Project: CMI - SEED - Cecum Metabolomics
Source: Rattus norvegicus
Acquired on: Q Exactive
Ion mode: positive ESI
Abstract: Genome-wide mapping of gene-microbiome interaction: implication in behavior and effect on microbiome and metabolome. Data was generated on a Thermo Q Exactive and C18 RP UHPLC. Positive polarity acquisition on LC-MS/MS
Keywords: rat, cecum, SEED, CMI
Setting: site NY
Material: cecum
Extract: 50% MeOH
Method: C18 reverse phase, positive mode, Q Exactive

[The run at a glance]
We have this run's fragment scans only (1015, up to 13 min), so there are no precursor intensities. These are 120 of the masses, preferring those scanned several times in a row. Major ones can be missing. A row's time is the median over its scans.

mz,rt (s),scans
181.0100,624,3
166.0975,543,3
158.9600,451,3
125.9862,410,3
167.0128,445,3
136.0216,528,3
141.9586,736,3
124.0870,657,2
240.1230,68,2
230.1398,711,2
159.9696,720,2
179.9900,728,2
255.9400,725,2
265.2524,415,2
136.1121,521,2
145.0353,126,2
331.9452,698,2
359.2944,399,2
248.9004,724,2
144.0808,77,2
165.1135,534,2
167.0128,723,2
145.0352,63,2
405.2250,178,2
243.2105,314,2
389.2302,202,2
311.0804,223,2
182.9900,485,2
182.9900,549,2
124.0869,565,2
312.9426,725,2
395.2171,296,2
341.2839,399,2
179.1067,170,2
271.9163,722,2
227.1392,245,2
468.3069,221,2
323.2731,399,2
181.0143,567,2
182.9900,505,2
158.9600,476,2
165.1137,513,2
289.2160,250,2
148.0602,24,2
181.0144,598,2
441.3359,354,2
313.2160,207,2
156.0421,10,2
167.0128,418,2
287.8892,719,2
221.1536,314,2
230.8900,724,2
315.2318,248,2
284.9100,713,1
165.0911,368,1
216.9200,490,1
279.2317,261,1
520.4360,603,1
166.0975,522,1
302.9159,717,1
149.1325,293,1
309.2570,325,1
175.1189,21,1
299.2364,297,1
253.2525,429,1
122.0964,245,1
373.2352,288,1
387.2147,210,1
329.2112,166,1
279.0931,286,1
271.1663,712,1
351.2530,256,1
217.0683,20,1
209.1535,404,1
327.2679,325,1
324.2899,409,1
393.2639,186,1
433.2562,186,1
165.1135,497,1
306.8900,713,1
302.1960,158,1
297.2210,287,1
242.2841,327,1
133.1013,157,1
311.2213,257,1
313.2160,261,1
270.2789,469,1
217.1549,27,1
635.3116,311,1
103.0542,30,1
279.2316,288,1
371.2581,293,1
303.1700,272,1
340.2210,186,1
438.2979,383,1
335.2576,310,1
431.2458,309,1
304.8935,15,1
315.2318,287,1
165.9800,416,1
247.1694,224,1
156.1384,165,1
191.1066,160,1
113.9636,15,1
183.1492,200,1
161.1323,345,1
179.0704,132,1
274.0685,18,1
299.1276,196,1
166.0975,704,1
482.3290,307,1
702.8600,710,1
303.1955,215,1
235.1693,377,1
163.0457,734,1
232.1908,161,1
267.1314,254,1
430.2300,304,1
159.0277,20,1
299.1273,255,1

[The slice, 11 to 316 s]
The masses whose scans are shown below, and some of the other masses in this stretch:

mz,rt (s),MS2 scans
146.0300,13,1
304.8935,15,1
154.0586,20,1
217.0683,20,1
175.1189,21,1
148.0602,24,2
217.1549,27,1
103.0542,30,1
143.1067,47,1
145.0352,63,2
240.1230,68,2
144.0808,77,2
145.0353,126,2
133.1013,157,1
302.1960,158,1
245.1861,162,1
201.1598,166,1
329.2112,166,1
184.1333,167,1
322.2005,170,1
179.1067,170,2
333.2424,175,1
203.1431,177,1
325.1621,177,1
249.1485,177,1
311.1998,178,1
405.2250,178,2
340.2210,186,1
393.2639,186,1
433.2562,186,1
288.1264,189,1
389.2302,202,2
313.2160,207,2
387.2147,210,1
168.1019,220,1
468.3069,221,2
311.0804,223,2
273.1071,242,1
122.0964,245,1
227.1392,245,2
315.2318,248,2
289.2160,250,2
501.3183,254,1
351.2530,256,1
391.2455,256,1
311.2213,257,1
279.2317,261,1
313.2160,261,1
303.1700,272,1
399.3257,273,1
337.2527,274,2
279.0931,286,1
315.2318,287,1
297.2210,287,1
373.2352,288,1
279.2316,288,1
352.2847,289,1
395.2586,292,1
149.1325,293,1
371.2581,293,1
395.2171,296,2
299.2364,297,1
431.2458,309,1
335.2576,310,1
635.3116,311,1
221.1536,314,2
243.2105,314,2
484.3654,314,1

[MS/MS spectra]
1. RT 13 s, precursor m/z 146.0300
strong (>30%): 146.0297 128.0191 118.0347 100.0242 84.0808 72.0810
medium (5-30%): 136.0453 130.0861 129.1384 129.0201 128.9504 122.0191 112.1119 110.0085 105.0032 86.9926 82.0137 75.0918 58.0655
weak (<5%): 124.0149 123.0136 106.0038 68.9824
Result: Reads as magnesium adduct ion (MgC3H8NO4+). (p = 0.55)

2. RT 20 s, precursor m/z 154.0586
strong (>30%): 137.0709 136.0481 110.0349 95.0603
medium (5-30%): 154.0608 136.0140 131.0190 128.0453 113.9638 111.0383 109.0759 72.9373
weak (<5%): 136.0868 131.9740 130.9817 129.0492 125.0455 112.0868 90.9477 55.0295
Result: Ion C6H8N3O2+, likely [M+H]+ of C6H7N3O2; structure open.

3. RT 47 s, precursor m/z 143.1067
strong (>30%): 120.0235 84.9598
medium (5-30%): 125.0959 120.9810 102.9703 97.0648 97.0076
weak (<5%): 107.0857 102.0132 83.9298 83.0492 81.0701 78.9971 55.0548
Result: Ion formula C8H15O2+; adduct and structure open. A better scan would help confirm this. Much of the strong signal is not assigned to this ion.

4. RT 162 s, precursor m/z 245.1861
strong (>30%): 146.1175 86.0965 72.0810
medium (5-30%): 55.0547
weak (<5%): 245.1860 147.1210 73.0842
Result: Ion C12H25N2O3+, likely [M+H]+ of C12H24N2O3; structure open. (p = 1.00). Class: Carboxylic acids and derivatives.
Peak formulas, by exact mass:
- 245.1860: precursor
- 146.1175: C7H16NO2+ (C5H9NO lost)
- 86.0965: C5H12N+ (C7H13NO3 lost)
- 72.0810: C4H10N+ (C8H15NO3 lost)
- 55.0547: C4H7+ (C8H18N2O3 lost)

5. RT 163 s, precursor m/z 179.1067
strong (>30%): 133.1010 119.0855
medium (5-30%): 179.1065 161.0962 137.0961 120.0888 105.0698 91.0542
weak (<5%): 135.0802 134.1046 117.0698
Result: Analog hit: 3-hydroxy-4,6-nonadienoic acid | CCC=CC=CC(O)CC(=O)O | [M+H-H2O]+ | delta +26.0157 | +C2H2. (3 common, 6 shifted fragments) Ion formula C11H15O2+. Most simply C2H2 more (two carbons and a double bond), position undetermined. The link is tentative.
Peak formulas, by exact mass:
- 179.1065: precursor
- 161.0962: C11H13O+ (H2O lost)
- 137.0961: C9H13O+ (C2H2O lost)
- 135.0802: C9H11O+ (C2H4O lost)
- 133.1010: C10H13+ (CH2O2 lost)
- 119.0855: C9H11+ (C2H4O2 lost)
- 117.0698: C9H9+ (C2H6O2 lost)
- 105.0698: C8H9+ (C3H6O2 lost)
- 91.0542: C7H7+ (C4H8O2 lost)

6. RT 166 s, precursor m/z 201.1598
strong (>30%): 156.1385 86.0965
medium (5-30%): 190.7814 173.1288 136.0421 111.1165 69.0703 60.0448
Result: Ion formula C10H21N2O2+; adduct and structure open. (p = 0.98).
Peak formulas, by exact mass:
- 173.1288: C8H17N2O2+ (C2H4 lost)
- 156.1385: C9H18NO+ (CH3NO lost)
- 111.1165: C8H15+ (C2H6N2O2 lost)
- 86.0965: C5H12N+ (C5H9NO2 lost)
- 69.0703: C5H9+ (C5H12N2O2 lost)
- 60.0448: C2H6NO+ (C8H15NO lost)

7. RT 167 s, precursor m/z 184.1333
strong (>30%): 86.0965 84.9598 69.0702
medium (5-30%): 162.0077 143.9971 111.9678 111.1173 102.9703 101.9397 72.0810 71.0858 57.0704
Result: Ion formula C10H18NO2+; adduct and structure open. (p = 1.00).
Peak formulas, by exact mass:
- 111.1173: C8H15+ (C2H3NO2 lost)
- 86.0965: C5H12N+ (C5H6O2 lost)
- 72.0810: C4H10N+ (C6H8O2 lost)
- 71.0858: C5H11+ (C5H7NO2 lost)
- 69.0702: C5H9+ (C5H9NO2 lost)
- 57.0704: C4H9+ (C6H9NO2 lost)

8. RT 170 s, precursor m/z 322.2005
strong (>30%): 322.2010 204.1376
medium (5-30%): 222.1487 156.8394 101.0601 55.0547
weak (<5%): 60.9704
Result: Ion formula C18H28NO4+; adduct and structure open. (p = 1.00).
Peak formulas, by exact mass:
- 322.2010: precursor
- 222.1487: C13H20NO2+ (C5H8O2 lost)
- 204.1376: C13H18NO+ (C5H10O3 lost)
- 101.0601: C5H9O2+
- 55.0547: C4H7+

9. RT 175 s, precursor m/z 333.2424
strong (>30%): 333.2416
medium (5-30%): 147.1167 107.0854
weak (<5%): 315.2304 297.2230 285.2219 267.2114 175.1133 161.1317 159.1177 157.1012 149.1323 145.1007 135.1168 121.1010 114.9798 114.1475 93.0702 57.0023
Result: Ion formula C21H33O3+; adduct and structure open. (p = 1.00). Class: Steroids and steroid derivatives.
Peak formulas, by exact mass:
- 333.2416: precursor
- 285.2219: C20H29O+ (CH4O2 lost)
- 267.2114: C20H27+
- 161.1317: C12H17+ (C9H16O3 lost)
- 159.1177: C12H15+ (C9H18O3 lost)
- 157.1012: C12H13+ (C9H20O3 lost)
- 149.1323: C11H17+ (C10H16O3 lost)
- 147.1167: C11H15+ (C10H18O3 lost)
- 145.1007: C11H13+ (C10H20O3 lost)
- 135.1168: C10H15+ (C11H18O3 lost)
- 121.1010: C9H13+
- 107.0854: C8H11+
- 93.0702: C7H9+

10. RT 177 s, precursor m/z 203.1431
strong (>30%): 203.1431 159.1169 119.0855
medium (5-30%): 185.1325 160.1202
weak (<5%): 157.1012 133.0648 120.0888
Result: Ion formula C14H19O+; adduct and structure open. Possibly formed in the source. (p = 0.99).
Peak formulas, by exact mass:
- 203.1431: precursor
- 185.1325: C14H17+ (H2O lost)
- 159.1169: C12H15+ (C2H4O lost)
- 133.0648: C9H9O+ (C5H10 lost)
- 119.0855: C9H11+ (C5H8O lost)

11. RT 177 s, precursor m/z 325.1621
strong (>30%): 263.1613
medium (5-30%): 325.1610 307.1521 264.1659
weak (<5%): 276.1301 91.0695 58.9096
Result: Ion C15H26NaO6+, likely [M+Na]+ of C15H26O6; structure open. (p = 0.99).
Peak formulas, by exact mass:
- 325.1610: precursor
- 307.1521: C15H24NaO5+ (H2O lost)
- 263.1613: C14H24NaO3+ (CH2O3 lost)

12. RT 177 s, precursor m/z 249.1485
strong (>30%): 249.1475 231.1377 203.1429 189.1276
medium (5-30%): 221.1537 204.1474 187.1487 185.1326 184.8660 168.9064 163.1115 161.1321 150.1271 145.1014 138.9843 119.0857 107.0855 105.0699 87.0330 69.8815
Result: Ion formula C15H21O3+; adduct and structure open. (p = 1.00).
Peak formulas, by exact mass:
- 249.1475: precursor
- 231.1377: C15H19O2+ (H2O lost)
- 221.1537: C14H21O2+ (CO lost)
- 203.1429: C14H19O+ (CH2O2 lost)
- 189.1276: C13H17O+ (C2H4O2 lost)
- 187.1487: C14H19+ (CH2O3 lost)
- 185.1326: C14H17+ (CH2O2 + H2O lost)
- 163.1115: C11H15O+ (C4H6O2 lost)
- 161.1321: C12H17+ (C3H4O3 lost)
- 145.1014: C11H13+ (C4H8O3 lost)
- 119.0857: C9H11+ (C6H10O3 lost)
- 107.0855: C8H11+ (C7H10O3 lost)
- 105.0699: C8H9+ (C7H12O3 lost)

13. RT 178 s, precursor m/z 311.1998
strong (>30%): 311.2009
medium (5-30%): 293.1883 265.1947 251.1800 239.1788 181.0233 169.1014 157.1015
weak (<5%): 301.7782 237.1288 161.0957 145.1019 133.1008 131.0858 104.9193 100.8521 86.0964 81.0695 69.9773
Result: Precursor loses H2O to 293.1883, CH2O2 to 265.1947. By mass alone: 169.1014 C13H13+, 161.0957 C11H13O+, 157.1015 C12H13+, 133.1008 C10H13+, 131.0858 C10H11+, 86.0964 C5H12N+, 81.0695 C6H9+. Commonly read as 86.0964 (leucine or isoleucine immonium), though other structures fit.

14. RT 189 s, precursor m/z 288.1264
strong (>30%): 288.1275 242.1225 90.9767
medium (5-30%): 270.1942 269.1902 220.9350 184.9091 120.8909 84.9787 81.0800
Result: Tentative composition C13H22NO4S+. A better scan would help confirm this.

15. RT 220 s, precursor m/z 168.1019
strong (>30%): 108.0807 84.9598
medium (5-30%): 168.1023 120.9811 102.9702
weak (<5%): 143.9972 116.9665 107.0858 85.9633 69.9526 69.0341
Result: Tentative composition C9H14NO2+. Much of the strong signal is not assigned to this ion.

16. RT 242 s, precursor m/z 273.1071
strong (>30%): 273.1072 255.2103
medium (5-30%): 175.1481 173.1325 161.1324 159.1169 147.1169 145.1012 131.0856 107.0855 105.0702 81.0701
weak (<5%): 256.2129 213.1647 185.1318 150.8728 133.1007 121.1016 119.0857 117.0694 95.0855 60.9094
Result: By mass alone: 173.1325 C13H17+, 159.1169 C12H15+, 147.1169 C11H15+, 145.1012 C11H13+, 131.0856 C10H11+, 121.1016 C9H13+, 119.0857 C9H11+, 107.0855 C8H11+, 105.0702 C8H9+, 81.0701 C6H9+.

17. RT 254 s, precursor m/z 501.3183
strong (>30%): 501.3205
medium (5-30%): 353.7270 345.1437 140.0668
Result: Tentative composition C28H46NaO6+. A better scan would help confirm this.

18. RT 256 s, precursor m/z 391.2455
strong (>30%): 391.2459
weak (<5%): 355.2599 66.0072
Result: Tentative composition C21H36NaO5+. This ion alone may not settle the call.

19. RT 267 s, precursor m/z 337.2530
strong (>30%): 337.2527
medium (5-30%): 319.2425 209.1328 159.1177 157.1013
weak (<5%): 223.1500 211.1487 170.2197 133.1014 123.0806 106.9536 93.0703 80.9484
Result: Tentative composition C24H33O+. (p = 0.79).
Peak formulas, by exact mass:
- 337.2527: precursor
- 319.2425: C24H31+ (H2O lost)
- 211.1487: C16H19+ (C8H14O lost)
- 209.1328: C16H17+ (C8H16O lost)
- 159.1177: C12H15+ (C12H18O lost)
- 157.1013: C12H13+ (C12H20O lost)
- 133.1014: C10H13+
- 123.0806: C8H11O+
- 93.0703: C7H9+

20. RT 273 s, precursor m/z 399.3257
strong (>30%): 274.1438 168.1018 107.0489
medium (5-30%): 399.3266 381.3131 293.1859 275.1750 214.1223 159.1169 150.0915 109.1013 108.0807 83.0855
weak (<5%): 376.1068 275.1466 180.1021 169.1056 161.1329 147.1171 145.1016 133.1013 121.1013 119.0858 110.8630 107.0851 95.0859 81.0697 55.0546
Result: Ion formula C27H43O2+; adduct and structure open. A better scan would help confirm this. Much of the strong signal is not assigned to this ion.

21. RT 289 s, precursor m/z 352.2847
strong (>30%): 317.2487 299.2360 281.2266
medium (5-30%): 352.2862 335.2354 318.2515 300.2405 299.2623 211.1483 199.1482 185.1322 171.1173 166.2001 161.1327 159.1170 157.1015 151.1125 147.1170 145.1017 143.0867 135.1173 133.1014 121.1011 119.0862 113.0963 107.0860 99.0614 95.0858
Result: Ion C21H38NO3+, likely [M+NH4]+ of C21H34O3; structure open. (p = 0.90). Class: Steroids and steroid derivatives.
Peak formulas, by exact mass:
- 352.2862: precursor
- 299.2360: C21H31O+ (2 H2O + NH3 lost)
- 281.2266: C21H29+
- 185.1322: C14H17+
- 171.1173: C13H15+
- 161.1327: C12H17+ (C9H21NO3 lost)
- 159.1170: C12H15+
- 157.1015: C12H13+
- 151.1125: C10H15O+
- 147.1170: C11H15+
- 145.1017: C11H13+
- 135.1173: C10H15+
- 133.1014: C10H13+
- 121.1011: C9H13+
- 119.0862: C9H11+
- 113.0963: C7H13O+
- 107.0860: C8H11+
- 95.0858: C7H11+
Possible structures for C21H34O3 [M+NH4]+ (probability):
- 5alpha-pregnan-3alpha,11beta-diol-20-one, CC(=O)C1CCC2C3CCC4CC(O)CCC4(C)C3C(O)CC12C: 0.14
- CC(=O)C1CCC2C3CC(O)C4CC(O)CCC4(C)C3CCC12C: 0.10
- 3alpha,12alpha-Dihydroxy-5beta-pregnan-20-one, CC(=O)C1CCC2C3CCC4CC(O)CCC4(C)C3CC(O)C12C: 0.04
- CC(=O)C1(O)CCC2C3CCC4CC(O)CCC4(C)C3CCC21C: 0.04
- none of these: 0.68

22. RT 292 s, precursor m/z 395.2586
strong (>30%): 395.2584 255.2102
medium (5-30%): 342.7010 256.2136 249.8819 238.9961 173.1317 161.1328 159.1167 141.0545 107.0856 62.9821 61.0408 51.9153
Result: Candidate ion formulas, none certain: C26H35O3+, score 0.66. If C26H35O3+: assigned product ions: 255.2102 C19H27+, 173.1317 C13H17+, 161.1328 C12H17+, 159.1167 C12H15+, 141.0545 C7H9O3+, 107.0856 C8H11+.

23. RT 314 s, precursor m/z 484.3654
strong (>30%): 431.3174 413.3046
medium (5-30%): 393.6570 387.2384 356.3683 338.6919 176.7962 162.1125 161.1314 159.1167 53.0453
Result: Ion C27H50NO6+, likely [M+NH4]+ of C27H46O6; structure open. (p = 0.92). Class: Steroids and steroid derivatives.
Peak formulas, by exact mass:
- 413.3046: C27H41O3+
- 162.1125: C7H16NO3+
- 159.1167: C12H15+
Possible structures for C27H46O6 [M+NH4]+ (probability):
- CC(CCC(O)C(C)C(=O)O)C1CCC2C3C(O)CC4CC(O)CCC4(C)C3CC(O)C12C: 0.20
- CC(CCCC(CO)C(=O)O)C1CCC2C3C(O)CC4CC(O)CCC4(C)C3CC(O)C12C: 0.12
- CC(CCCC(C)C1CCC2C3C(O)C(O)C4CC(O)CCC4(C)C3CC(O)C12C)C(=O)O: 0.07
- CC(CC(O)CC(C)C1CCC2C3C(O)CC4CC(O)CCC4(C)C3CC(O)C12C)C(=O)O: 0.04
- CC(CCCC(C)C1CCC2C3C(O)CC4CC(O)C(O)CC4(C)C3CC(O)C12C)C(=O)O: 0.04
- none of these: 0.53

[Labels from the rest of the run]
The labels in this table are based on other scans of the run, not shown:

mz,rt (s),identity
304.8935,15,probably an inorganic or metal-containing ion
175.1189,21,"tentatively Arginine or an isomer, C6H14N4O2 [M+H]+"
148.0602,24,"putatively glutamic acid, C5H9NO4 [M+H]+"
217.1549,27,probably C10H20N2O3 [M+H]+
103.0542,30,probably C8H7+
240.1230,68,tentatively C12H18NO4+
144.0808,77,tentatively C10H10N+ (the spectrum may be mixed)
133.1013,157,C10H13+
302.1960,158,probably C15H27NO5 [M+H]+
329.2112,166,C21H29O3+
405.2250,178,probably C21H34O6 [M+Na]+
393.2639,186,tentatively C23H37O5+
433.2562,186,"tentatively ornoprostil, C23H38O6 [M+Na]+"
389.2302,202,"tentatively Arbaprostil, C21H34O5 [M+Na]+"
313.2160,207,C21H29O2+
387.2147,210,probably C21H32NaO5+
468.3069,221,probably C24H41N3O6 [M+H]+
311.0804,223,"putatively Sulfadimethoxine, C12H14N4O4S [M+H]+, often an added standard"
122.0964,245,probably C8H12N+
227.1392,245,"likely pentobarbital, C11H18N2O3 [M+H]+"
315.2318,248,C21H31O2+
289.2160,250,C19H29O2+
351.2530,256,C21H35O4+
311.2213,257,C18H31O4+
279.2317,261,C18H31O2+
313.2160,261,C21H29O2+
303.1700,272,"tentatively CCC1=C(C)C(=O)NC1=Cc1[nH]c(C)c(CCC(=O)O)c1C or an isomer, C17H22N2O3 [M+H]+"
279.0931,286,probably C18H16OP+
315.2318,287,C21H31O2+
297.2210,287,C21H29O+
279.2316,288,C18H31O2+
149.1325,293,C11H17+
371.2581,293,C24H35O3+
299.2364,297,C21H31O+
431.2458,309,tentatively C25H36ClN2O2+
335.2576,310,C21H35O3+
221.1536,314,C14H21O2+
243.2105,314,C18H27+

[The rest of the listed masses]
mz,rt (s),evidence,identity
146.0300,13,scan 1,probably a magnesium adduct ion
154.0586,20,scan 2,probably C6H7N3O2 [M+H]+
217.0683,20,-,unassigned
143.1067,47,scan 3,probably C8H15O2+ (the spectrum may be mixed)
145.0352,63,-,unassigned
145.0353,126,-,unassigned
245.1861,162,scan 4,probably C12H24N2O3 [M+H]+
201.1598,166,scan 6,C10H21N2O2+
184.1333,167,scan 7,C10H18NO2+
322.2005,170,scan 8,C18H28NO4+
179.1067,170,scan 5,C11H15O2+
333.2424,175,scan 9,C21H33O3+
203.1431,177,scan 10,C14H19O+
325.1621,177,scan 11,probably C15H26O6 [M+Na]+
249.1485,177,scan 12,C15H21O3+
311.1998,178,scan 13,unassigned
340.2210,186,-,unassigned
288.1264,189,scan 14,tentatively C13H22NO4S+
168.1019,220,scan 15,tentatively C9H14NO2+ (the spectrum may be mixed)
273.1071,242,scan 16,unassigned
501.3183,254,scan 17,tentatively C28H46NaO6+
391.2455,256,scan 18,tentatively C21H36NaO5+
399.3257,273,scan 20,probably C27H43O2+ (the spectrum may be mixed)
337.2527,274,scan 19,tentatively C24H33O+
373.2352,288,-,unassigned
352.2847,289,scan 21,probably C21H34O3 [M+NH4]+
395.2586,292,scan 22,unassigned
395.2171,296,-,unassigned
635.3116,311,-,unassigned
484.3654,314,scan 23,probably C27H46O6 [M+NH4]+